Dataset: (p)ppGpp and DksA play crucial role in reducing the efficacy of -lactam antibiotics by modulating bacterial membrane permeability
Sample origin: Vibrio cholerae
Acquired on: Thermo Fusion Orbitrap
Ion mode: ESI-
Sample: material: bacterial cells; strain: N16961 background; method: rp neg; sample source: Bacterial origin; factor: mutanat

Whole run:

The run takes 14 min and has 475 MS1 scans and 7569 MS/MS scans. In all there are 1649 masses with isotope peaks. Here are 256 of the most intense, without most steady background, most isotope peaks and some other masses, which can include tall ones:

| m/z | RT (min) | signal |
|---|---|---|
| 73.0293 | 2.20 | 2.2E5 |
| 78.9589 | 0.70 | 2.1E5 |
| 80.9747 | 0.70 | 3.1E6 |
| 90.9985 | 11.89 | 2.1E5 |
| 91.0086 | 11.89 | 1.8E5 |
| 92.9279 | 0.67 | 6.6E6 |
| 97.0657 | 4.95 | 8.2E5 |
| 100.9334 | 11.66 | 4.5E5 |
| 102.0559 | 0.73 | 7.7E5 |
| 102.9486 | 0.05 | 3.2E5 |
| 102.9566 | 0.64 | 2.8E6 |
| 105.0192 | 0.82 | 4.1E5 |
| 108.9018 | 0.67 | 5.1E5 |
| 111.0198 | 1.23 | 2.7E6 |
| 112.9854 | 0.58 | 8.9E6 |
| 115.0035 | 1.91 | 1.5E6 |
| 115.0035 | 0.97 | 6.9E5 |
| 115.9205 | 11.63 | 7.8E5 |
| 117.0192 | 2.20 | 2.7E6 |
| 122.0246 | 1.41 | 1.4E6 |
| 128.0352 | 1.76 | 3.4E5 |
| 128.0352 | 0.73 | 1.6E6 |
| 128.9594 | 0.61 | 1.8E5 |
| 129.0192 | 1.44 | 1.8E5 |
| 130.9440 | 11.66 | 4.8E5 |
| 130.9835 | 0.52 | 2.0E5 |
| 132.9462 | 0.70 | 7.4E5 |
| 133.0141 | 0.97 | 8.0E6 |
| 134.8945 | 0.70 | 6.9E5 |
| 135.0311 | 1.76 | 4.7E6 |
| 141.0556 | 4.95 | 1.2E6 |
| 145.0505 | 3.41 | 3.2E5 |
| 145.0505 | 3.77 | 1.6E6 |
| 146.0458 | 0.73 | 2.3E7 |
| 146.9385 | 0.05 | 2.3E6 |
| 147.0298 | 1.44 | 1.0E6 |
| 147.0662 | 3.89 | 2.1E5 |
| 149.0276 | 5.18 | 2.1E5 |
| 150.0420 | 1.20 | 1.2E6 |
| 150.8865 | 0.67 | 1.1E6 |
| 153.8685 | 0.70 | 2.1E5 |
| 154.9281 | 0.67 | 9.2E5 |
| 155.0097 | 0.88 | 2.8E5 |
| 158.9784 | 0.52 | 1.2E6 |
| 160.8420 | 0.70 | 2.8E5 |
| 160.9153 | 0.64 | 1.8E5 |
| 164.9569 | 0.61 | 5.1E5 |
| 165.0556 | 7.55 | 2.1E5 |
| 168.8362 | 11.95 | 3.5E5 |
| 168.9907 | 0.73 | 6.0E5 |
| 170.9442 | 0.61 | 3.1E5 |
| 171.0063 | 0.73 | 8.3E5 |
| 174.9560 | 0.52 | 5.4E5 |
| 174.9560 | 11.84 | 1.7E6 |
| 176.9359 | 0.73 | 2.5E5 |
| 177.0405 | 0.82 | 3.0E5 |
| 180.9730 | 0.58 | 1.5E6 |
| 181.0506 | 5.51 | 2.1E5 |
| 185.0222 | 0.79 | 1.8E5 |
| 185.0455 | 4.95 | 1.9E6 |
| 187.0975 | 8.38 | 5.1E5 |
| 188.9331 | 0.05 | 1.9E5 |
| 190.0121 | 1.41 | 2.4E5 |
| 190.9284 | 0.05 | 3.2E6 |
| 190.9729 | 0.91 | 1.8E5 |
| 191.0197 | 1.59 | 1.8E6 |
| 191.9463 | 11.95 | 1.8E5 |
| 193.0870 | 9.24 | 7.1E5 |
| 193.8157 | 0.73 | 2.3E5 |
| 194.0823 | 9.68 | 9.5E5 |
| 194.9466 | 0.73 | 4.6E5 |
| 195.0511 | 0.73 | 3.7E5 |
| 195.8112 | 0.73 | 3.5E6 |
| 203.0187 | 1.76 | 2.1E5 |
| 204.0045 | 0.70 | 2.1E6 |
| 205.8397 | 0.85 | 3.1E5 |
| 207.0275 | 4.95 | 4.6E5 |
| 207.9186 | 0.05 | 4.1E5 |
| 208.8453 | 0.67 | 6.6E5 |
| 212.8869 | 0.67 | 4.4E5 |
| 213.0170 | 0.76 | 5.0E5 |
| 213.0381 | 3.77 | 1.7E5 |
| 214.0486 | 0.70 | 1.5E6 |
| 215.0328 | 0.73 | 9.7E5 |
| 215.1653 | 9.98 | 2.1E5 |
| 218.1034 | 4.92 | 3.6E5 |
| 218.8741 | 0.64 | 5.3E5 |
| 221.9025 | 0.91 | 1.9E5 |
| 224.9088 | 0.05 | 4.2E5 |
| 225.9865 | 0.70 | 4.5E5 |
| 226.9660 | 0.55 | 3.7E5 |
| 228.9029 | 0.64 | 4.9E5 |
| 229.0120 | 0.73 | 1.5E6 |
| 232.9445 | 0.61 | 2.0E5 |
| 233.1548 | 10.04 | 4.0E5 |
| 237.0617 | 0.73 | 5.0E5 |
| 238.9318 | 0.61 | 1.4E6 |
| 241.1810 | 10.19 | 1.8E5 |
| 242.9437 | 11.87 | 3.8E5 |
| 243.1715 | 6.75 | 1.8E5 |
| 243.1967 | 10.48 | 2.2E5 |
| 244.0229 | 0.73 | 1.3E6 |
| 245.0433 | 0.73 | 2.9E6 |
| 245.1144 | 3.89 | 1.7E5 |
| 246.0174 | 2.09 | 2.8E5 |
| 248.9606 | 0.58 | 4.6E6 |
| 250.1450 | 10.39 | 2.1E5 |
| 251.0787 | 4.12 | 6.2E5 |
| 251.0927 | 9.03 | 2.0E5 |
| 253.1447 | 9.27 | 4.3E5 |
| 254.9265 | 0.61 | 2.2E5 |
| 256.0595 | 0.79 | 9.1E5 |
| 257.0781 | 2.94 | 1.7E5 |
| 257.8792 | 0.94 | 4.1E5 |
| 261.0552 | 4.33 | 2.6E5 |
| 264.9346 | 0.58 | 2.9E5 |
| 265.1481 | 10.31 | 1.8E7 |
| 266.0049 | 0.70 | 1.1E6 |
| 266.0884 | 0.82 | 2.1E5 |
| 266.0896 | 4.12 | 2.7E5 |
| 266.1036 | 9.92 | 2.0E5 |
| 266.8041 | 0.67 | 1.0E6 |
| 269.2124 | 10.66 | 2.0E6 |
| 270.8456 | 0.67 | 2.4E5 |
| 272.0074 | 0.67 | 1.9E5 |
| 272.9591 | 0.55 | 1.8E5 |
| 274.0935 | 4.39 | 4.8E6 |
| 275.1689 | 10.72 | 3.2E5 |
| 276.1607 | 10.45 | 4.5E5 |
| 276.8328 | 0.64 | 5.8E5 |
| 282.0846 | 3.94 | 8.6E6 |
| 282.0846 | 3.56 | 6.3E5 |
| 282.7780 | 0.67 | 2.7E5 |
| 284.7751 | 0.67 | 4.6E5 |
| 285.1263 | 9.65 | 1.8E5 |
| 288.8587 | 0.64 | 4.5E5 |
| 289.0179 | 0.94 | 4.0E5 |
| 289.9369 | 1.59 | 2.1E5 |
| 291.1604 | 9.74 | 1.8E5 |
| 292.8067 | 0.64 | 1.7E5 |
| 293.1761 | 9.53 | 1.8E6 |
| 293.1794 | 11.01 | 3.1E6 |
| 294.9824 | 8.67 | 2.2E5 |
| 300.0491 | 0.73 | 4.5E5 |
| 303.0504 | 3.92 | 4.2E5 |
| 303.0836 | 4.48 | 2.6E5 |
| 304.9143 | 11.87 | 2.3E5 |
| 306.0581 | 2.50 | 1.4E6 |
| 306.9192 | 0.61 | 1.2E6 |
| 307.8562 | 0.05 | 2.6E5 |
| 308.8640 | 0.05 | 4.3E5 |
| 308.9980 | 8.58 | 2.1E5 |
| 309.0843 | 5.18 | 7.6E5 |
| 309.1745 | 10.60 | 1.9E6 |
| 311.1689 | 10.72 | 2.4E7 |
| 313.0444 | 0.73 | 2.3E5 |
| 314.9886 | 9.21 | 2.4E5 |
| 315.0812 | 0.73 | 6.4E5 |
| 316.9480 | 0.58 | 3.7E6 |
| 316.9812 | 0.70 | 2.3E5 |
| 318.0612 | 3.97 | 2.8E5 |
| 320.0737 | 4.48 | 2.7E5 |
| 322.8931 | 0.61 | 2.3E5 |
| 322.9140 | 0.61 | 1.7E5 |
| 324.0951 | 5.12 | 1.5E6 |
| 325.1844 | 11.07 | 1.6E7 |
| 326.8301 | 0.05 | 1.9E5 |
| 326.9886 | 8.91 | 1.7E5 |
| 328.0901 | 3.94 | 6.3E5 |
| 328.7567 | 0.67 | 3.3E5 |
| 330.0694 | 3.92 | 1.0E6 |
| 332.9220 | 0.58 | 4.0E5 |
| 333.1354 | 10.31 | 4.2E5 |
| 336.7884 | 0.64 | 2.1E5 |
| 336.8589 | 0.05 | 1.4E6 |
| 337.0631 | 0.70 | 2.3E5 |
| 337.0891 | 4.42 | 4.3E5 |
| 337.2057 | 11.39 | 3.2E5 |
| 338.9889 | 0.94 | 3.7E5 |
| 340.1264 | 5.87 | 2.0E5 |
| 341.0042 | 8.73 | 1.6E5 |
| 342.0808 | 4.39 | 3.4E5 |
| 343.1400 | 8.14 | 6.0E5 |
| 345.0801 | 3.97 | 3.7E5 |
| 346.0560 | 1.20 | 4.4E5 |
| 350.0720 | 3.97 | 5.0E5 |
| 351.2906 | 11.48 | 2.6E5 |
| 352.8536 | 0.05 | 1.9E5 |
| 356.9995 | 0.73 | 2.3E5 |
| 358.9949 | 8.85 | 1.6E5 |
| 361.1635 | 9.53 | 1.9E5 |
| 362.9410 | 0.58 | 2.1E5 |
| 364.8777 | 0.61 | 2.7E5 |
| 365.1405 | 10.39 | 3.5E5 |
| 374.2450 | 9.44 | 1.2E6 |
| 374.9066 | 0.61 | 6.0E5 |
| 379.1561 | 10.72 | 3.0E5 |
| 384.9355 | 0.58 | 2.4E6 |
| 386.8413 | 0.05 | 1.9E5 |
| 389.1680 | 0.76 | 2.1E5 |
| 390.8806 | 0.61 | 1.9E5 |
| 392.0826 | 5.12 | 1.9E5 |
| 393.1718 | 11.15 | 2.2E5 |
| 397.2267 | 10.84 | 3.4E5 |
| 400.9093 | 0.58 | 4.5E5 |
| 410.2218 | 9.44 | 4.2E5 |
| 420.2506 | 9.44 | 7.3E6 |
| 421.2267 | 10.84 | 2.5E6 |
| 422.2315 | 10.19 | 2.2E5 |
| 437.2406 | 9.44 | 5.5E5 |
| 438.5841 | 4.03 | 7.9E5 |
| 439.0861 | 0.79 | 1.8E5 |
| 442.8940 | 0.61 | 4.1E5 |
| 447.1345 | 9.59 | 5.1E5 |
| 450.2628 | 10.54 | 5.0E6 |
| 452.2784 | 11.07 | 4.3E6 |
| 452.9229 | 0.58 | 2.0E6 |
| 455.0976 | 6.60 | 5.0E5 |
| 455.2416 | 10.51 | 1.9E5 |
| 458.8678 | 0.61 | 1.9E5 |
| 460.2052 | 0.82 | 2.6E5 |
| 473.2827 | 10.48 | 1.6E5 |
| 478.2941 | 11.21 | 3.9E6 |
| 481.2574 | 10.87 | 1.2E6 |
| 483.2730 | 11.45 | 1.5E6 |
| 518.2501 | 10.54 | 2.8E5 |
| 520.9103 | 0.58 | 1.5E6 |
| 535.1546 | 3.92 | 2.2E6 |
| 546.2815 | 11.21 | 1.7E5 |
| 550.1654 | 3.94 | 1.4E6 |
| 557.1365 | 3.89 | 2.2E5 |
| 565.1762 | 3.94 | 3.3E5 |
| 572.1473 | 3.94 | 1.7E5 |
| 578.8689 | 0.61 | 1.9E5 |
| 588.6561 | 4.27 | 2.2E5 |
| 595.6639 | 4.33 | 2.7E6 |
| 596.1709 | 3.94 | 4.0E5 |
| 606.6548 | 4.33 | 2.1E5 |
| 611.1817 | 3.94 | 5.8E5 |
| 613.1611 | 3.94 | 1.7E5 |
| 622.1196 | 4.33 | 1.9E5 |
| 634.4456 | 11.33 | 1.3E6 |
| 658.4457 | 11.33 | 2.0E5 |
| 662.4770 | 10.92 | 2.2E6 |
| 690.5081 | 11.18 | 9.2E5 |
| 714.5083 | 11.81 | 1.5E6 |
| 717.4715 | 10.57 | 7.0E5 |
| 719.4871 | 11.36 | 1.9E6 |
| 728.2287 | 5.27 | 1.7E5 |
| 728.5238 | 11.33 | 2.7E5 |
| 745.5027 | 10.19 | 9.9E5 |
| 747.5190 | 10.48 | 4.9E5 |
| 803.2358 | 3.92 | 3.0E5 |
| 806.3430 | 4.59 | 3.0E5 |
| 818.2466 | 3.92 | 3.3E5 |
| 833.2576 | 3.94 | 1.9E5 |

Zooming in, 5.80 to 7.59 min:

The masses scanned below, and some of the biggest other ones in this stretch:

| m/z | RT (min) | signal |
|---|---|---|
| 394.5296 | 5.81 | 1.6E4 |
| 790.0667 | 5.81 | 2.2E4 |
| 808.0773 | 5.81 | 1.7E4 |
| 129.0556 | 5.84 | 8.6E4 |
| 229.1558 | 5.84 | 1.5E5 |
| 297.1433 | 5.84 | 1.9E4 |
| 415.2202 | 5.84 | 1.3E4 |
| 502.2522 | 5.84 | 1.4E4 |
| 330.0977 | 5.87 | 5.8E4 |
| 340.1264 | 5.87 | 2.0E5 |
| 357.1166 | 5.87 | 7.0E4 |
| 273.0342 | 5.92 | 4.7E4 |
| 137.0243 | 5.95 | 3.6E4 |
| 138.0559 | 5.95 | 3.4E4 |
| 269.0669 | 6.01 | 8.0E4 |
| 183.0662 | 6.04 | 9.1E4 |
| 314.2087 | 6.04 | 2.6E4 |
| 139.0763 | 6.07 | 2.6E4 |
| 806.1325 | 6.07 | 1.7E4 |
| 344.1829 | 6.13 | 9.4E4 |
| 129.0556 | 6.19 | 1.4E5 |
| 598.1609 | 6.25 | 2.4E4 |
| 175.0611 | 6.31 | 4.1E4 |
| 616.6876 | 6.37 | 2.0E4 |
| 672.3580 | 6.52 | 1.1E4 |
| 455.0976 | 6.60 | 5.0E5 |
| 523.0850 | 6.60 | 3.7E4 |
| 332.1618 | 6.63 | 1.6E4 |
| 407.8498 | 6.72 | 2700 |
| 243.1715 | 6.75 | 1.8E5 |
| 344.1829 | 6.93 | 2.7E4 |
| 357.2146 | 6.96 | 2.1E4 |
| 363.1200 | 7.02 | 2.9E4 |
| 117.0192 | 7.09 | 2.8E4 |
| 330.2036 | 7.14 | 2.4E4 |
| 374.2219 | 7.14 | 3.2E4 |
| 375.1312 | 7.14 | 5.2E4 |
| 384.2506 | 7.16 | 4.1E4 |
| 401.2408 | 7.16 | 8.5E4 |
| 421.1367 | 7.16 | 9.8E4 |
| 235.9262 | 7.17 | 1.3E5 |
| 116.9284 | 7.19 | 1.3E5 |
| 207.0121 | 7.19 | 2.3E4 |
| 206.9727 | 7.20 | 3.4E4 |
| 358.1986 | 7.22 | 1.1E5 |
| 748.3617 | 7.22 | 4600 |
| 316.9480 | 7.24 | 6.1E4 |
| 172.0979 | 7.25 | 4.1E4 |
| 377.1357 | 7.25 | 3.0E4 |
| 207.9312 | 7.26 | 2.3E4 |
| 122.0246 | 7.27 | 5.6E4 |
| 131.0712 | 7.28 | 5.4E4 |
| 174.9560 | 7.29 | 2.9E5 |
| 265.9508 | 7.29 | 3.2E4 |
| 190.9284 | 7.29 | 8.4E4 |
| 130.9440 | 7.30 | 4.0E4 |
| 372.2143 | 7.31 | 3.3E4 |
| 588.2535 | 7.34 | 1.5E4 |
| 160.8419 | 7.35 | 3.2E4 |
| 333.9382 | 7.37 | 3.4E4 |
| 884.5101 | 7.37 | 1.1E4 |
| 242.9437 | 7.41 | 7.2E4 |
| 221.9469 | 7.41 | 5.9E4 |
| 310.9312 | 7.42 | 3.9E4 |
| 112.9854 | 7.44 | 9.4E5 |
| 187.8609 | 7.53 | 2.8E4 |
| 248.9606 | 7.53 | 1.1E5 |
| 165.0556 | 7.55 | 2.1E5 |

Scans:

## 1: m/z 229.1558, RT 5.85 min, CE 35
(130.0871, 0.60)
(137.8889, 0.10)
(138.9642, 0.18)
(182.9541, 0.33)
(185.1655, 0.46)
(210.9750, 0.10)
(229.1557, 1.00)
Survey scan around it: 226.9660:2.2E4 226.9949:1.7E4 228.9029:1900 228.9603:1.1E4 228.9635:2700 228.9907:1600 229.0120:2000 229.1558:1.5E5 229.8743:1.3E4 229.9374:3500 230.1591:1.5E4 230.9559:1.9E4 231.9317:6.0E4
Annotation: Ion C11H21N2O3-, likely [M-H]- of C11H22N2O3; structure open. (p = 0.99). Likely class: Carboxylic acids and derivatives.
Ranked candidates for C11H22N2O3 [M-H]-:
  0.23 Valylleucine, CC(C)CC(NC(=O)C(N)C(C)C)C(=O)O
  0.13 ValylIsoleucine, CCC(C)C(NC(=O)C(N)C(C)C)C(=O)O
  0.05 2-(5-aminopentanoylamino)-4-methylpentanoic acid, CC(C)CC(NC(=O)CCCCN)C(=O)O
  0.59 something else

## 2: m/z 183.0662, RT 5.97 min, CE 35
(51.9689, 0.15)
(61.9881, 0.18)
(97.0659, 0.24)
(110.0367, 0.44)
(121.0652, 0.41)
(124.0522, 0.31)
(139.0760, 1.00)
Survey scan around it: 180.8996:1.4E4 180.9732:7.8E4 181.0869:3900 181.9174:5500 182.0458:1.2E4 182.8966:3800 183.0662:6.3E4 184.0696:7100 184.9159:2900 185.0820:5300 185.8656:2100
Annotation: Ion formula C9H11O4-; adduct and structure open. (p = 1.00)

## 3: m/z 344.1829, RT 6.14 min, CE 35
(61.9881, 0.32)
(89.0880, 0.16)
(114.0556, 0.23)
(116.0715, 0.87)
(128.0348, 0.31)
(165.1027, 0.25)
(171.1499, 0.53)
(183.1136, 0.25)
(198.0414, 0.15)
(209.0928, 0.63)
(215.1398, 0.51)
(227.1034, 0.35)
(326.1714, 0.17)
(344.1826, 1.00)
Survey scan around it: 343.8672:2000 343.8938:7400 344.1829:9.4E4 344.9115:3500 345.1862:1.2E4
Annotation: Ion formula C15H26N3O6-; adduct and structure open. (p = 1.00)

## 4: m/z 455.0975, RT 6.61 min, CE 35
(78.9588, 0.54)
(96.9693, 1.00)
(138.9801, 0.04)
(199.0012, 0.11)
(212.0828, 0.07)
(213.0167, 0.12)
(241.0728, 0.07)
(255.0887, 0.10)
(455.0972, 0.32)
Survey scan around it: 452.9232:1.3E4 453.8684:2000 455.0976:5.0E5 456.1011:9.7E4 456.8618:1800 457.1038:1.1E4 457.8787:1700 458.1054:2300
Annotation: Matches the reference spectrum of flavin mononucleotide. Formula C17H21N4O9P, ion [M-H]-, structure Cc1cc2nc3c(O)nc(=O)nc-3n(CC(O)C(O)C(O)COP(=O)(O)O)c2cc1C. Class: Flavin nucleotides.

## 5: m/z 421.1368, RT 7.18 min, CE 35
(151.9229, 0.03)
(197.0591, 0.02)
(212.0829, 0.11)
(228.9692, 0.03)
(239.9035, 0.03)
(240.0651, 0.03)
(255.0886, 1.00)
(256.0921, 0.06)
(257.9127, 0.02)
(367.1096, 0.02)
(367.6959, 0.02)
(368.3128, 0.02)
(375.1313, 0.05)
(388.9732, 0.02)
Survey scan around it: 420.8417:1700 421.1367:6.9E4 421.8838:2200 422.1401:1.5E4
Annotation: Ion formula C18H21N4O8-; adduct and structure open. (p = 1.00) Likely class: Pteridines and derivatives.

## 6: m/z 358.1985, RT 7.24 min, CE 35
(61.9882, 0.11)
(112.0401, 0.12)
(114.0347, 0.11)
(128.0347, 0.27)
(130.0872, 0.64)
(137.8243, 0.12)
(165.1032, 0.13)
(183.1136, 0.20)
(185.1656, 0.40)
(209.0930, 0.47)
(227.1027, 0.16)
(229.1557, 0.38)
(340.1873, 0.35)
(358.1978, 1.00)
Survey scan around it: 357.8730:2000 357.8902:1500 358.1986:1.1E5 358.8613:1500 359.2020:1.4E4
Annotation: Ion formula C16H28N3O6-; adduct and structure open. (p = 1.00) Likely class: Carboxylic acids and derivatives.

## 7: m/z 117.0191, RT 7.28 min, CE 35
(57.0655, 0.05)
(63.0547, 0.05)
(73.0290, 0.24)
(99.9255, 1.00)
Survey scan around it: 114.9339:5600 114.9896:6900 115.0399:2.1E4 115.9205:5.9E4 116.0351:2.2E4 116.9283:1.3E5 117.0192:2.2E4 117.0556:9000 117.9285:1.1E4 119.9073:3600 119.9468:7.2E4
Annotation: Best ion formula, uncertain: C4H5O4-. A better scan would help confirm this. The spectrum may be mixed.

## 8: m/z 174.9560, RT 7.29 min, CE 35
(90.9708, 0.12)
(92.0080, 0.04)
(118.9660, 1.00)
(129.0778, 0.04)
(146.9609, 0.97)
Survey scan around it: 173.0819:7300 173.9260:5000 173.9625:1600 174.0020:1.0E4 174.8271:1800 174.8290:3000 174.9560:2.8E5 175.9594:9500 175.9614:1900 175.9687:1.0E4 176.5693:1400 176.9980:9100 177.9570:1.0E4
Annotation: Probably not a sample metabolite as such: calcium adduct ion, CaC3H3O6-. (p = 0.89)

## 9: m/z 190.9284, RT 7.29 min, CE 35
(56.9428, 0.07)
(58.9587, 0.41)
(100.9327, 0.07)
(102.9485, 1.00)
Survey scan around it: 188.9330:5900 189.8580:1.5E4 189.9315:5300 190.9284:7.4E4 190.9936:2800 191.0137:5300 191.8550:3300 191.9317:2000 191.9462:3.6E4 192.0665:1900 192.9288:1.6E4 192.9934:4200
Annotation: Reads as inorganic or metal-containing ion. (p = 0.80)

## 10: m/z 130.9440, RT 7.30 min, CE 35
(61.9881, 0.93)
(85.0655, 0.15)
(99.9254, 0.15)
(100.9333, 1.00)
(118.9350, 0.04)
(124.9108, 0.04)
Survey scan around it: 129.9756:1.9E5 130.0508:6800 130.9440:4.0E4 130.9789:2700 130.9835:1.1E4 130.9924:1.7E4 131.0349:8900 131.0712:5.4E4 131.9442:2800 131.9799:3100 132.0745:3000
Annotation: Reads as inorganic or metal-containing ion. (p = 0.80) The spectrum may be mixed.

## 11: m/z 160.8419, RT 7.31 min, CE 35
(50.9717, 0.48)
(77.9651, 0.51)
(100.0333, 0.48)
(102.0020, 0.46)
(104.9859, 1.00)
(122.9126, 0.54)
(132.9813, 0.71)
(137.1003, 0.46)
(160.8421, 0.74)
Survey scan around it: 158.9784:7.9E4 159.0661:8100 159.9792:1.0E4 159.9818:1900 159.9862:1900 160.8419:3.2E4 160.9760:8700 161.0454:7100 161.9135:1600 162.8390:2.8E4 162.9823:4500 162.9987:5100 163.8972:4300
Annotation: Reads as inorganic or metal-containing ion. A better scan would help confirm this. (p = 0.78)

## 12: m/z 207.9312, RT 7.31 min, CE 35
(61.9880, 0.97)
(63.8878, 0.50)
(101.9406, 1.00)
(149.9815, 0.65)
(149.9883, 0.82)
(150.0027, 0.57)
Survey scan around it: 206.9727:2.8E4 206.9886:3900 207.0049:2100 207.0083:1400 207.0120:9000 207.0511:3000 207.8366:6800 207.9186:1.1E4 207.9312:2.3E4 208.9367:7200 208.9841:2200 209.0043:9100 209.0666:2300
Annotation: Reads as inorganic or metal-containing ion. A better scan would help confirm this. (p = 0.78)

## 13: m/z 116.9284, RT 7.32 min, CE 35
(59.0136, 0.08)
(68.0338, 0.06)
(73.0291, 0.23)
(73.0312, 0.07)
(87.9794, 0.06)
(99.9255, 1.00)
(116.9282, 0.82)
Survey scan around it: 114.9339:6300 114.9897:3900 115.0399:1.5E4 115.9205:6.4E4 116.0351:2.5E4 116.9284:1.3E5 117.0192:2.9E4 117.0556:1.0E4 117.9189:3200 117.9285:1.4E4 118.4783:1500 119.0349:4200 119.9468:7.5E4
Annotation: No annotation.

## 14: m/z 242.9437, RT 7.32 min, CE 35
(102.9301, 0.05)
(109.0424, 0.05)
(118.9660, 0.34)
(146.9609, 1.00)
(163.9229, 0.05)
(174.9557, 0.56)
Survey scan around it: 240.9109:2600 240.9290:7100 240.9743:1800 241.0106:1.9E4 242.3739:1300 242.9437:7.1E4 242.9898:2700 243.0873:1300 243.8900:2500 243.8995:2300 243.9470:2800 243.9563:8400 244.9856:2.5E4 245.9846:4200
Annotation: Reads as inorganic or metal-containing ion. A better scan would help confirm this. (p = 0.78)

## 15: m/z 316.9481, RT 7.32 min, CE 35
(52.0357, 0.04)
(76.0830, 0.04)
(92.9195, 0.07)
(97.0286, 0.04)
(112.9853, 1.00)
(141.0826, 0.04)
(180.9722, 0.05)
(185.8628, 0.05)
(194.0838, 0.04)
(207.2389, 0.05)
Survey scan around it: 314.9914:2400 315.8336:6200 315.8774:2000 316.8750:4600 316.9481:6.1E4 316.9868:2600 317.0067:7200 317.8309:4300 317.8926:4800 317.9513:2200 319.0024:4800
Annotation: Reads as inorganic or metal-containing ion. (p = 0.80)

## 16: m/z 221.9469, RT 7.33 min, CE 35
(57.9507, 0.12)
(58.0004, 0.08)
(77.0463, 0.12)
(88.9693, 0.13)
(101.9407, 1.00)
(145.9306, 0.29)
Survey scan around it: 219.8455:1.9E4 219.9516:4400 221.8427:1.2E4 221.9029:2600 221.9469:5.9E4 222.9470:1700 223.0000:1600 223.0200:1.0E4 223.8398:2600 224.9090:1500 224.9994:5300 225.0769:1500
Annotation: Reads as inorganic or metal-containing ion. (p = 0.80)

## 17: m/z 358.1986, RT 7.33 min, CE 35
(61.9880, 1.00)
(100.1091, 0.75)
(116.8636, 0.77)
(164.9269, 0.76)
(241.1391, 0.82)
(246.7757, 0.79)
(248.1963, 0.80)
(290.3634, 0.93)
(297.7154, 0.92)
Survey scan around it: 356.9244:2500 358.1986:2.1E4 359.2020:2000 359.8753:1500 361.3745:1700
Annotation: Best ion formula, uncertain: C16H28N3O6-. A better scan would help confirm this. Much of the strong signal is not assigned to this ion.

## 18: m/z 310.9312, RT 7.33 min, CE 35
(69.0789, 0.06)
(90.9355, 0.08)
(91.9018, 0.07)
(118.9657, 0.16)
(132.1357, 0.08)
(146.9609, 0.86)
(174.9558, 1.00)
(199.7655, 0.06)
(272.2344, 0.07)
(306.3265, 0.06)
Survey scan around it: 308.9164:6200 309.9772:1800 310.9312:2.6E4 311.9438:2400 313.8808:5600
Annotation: Reads as inorganic or metal-containing ion. A better scan would help confirm this. (p = 0.78)

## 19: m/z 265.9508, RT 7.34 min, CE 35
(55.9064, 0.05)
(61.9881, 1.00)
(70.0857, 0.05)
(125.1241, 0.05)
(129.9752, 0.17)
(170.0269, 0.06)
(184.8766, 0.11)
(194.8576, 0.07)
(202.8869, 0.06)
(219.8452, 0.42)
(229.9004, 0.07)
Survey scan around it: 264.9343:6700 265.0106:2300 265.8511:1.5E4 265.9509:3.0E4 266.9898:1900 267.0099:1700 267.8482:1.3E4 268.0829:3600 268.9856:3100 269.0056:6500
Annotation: Probably not a sample metabolite as such: salt cluster ion, C3H3NO9Na3-. (p = 0.97)

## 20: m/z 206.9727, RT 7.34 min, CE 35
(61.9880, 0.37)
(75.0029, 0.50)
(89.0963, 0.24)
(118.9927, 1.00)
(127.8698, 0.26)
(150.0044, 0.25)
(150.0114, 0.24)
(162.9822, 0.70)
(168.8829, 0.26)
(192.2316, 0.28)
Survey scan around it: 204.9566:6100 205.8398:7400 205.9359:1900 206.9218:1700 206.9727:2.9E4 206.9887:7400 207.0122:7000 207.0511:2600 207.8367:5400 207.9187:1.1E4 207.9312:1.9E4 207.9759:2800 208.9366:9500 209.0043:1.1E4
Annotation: Reads as inorganic or metal-containing ion. A better scan would help confirm this. (p = 0.78)

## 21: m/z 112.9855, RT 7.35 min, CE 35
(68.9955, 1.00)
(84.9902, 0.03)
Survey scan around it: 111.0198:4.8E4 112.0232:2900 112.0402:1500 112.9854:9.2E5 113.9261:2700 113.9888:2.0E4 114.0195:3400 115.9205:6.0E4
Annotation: Losses from the precursor: CO2 to 68.9955. Tentatively Trifluoroacetic acid, O=C(O)C(F)(F)F (C2HF3O2, [M-H]-). (p = 0.60).
Ranked candidates for C2HF3O2 [M-H]-:
  0.60 Trifluoroacetic acid, O=C(O)C(F)(F)F
  0.40 something else

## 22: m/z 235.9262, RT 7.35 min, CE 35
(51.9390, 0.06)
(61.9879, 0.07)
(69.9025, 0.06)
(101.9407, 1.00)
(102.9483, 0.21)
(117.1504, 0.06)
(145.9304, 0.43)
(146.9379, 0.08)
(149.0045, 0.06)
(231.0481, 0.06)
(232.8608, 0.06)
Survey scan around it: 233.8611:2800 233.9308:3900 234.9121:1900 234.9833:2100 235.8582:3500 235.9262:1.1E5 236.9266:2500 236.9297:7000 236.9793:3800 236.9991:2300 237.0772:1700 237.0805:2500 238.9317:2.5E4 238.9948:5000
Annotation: Reads as inorganic or metal-containing ion. (p = 0.80)

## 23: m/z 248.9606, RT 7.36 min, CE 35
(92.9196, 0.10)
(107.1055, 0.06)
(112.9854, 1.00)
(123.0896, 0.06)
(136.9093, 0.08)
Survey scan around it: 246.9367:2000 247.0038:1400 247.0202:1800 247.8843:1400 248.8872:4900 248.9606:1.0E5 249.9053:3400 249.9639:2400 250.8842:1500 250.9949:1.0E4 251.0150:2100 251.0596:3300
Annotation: Reads as inorganic or metal-containing ion. A better scan would help confirm this. (p = 0.78)

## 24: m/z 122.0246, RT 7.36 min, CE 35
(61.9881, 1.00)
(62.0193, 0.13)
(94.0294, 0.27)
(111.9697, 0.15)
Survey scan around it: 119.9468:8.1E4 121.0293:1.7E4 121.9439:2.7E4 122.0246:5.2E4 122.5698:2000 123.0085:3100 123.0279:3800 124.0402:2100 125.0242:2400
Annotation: Losses from the precursor: CO to 94.0294. Best ion formula, uncertain: C6H4NO2-. A better scan would help confirm this. Much of the strong signal is not assigned to this ion.

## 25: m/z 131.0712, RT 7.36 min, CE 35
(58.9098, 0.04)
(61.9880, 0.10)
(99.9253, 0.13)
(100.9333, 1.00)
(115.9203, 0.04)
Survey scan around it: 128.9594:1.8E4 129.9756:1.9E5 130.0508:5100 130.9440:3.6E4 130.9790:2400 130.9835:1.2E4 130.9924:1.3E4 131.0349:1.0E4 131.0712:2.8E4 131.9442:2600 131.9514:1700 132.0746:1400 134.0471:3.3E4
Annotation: Reads as inorganic or metal-containing ion. (p = 0.80) The spectrum may be mixed.

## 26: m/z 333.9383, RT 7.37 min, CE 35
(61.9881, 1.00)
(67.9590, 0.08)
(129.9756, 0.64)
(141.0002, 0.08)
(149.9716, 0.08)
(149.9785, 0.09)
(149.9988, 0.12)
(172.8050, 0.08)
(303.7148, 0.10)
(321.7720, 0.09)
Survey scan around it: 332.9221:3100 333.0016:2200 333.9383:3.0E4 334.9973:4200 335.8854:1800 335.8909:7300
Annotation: Probably not a sample metabolite as such: salt cluster ion, C4NO7F6Na2-. (p = 0.97)

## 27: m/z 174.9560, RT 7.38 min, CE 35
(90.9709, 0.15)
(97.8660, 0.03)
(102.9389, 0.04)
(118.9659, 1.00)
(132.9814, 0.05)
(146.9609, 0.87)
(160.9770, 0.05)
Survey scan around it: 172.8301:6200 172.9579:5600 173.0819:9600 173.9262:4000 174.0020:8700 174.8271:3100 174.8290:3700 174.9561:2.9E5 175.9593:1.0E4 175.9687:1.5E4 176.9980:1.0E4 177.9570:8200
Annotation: Probably not a sample metabolite as such: calcium adduct ion, CaC3H3O6-. (p = 0.89)

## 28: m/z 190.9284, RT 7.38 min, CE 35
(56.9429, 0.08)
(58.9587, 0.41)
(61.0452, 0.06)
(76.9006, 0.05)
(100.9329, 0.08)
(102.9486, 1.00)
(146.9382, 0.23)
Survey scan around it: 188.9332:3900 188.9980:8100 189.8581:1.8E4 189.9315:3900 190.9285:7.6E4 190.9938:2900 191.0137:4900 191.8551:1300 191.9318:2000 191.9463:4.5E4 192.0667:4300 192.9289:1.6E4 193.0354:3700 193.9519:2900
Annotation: Reads as inorganic or metal-containing ion. (p = 0.80)

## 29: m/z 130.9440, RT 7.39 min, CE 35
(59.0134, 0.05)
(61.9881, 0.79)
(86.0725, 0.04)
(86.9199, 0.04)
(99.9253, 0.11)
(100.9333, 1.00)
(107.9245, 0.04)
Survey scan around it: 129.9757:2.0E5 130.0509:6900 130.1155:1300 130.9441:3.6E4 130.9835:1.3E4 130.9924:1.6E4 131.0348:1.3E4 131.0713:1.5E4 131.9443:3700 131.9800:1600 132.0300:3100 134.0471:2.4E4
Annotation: Reads as inorganic or metal-containing ion. (p = 0.80) The spectrum may be mixed.

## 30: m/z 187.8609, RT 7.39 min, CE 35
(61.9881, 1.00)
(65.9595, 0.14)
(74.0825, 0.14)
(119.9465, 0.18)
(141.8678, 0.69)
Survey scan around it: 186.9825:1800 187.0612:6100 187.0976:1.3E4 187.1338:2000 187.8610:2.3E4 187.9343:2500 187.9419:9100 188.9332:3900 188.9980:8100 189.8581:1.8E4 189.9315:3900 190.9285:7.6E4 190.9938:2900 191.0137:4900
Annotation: Reads as inorganic or metal-containing ion. (p = 0.80)

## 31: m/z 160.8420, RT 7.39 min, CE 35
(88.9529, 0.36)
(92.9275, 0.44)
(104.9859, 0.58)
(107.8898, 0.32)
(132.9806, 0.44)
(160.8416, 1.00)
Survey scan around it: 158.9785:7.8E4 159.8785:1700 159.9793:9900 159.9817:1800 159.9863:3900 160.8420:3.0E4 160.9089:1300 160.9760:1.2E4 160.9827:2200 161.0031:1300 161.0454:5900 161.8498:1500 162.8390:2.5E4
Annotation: Reads as inorganic or metal-containing ion. A better scan would help confirm this. (p = 0.78)

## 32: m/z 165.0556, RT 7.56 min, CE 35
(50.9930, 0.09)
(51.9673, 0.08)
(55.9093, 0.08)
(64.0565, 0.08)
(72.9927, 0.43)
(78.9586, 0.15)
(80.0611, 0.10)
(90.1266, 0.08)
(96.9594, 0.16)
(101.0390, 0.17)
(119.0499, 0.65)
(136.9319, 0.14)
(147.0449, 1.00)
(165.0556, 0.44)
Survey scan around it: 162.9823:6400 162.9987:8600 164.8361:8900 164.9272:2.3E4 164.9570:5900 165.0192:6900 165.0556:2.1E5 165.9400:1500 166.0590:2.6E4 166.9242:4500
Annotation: Ion formula C9H9O3-; adduct and structure open. (p = 1.00)

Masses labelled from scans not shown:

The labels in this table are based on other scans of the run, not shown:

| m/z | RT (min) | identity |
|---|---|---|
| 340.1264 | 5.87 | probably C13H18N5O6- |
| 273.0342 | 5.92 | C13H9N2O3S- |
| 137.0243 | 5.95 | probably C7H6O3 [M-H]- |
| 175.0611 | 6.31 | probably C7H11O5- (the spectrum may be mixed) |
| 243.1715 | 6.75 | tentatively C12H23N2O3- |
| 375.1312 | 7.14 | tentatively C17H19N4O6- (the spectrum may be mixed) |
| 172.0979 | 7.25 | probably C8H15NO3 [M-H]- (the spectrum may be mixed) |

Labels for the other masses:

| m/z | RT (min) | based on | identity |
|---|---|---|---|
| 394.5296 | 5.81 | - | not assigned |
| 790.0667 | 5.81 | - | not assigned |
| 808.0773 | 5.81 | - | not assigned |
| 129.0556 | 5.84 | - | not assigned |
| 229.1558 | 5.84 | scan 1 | probably C11H22N2O3 [M-H]- |
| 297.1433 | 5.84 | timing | probably [M-H+HCOONa]- of the molecule that gives 229.1558 (C11H22N2O3) |
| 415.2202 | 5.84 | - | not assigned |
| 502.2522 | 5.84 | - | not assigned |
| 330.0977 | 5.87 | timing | probably [M+Cl]- of the molecule that gives 340.1264 (C12H17N5O4) |
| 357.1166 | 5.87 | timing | probably [M+NO3]- of the molecule that gives 340.1264 (C12H17N5O4) |
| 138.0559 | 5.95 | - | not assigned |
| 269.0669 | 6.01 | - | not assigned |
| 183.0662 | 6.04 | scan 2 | C9H11O4- |
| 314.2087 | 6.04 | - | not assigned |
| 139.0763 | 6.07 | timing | probably an in-source fragment of the molecule that gives 183.0662 (C9H11O4-) |
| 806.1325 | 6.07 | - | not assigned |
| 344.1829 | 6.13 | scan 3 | C15H26N3O6- |
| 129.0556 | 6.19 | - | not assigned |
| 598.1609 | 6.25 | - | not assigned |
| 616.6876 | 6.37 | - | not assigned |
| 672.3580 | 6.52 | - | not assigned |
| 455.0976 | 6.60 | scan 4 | putatively flavin mononucleotide, C17H21N4O9P [M-H]- |
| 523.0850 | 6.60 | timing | probably [M-H+HCOONa]- of the molecule that gives 455.0976 (putatively flavin mononucleotide) |
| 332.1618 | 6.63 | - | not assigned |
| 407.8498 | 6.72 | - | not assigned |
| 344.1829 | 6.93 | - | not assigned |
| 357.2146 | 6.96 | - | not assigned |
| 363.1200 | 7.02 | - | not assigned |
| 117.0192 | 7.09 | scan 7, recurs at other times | tentatively C4H5O4- (the spectrum may be mixed) (perhaps background, or a peak's tail) |
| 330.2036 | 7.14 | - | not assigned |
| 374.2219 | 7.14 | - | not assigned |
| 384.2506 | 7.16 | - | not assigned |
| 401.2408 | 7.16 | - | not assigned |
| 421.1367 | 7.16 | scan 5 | C18H21N4O8- |
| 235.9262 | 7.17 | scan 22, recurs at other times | probably an inorganic or metal-containing ion (perhaps background, or a peak's tail) |
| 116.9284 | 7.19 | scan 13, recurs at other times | not assigned (perhaps background, or a peak's tail) |
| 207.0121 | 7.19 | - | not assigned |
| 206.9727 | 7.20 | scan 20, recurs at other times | probably an inorganic or metal-containing ion (perhaps background, or a peak's tail) |
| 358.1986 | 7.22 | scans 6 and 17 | C16H28N3O6- |
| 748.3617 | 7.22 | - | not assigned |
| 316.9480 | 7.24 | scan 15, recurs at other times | probably an inorganic or metal-containing ion (perhaps background, or a peak's tail) |
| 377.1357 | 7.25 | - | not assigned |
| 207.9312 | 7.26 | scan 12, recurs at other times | probably an inorganic or metal-containing ion (perhaps background, or a peak's tail) |
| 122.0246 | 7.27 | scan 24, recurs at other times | tentatively C6H4NO2- (the spectrum may be mixed) (perhaps background, or a peak's tail) |
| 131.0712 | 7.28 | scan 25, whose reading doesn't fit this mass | not assigned |
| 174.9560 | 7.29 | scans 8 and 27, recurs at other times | probably a calcium adduct ion (perhaps background, or a peak's tail) |
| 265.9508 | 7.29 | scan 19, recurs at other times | probably a salt cluster ion (perhaps background, or a peak's tail) |
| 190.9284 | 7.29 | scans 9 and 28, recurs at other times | probably an inorganic or metal-containing ion (perhaps background, or a peak's tail) |
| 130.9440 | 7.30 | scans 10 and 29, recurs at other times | probably an inorganic or metal-containing ion (perhaps background, or a peak's tail) |
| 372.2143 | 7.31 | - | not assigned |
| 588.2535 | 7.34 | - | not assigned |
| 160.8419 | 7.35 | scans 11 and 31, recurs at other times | probably an inorganic or metal-containing ion (perhaps background, or a peak's tail) |
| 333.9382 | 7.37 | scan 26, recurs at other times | probably a salt cluster ion (perhaps background, or a peak's tail) |
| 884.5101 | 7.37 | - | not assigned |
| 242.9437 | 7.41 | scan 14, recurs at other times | probably an inorganic or metal-containing ion (perhaps background, or a peak's tail) |
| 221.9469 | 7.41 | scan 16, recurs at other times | probably an inorganic or metal-containing ion (perhaps background, or a peak's tail) |
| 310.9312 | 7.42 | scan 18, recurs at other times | probably an inorganic or metal-containing ion (perhaps background, or a peak's tail) |
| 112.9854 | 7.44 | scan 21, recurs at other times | tentatively Trifluoroacetic acid, C2HF3O2 [M-H]-, usually a lab contaminant (perhaps background, or a peak's tail) |
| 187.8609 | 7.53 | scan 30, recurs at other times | probably an inorganic or metal-containing ion (perhaps background, or a peak's tail) |
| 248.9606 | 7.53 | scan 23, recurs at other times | probably an inorganic or metal-containing ion (perhaps background, or a peak's tail) |
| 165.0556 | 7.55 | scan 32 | C9H9O3- |

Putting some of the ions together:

- At 5.84 min, 2 masses probably come from one molecule, C11H22N2O3: 229.1558 [M-H]- and 297.1433 [M-H+HCOONa]-.
- At 5.87 min, 3 masses probably come from one molecule, C12H17N5O4: 340.1264 [M+HCOO]-, 330.0977 [M+Cl]- and 357.1166 [M+NO3]-.
- At 6.60 min, 2 masses probably come from one molecule, putatively flavin mononucleotide (C17H21N4O9P): 455.0976 [M-H]- and 523.0850 [M-H+HCOONa]-.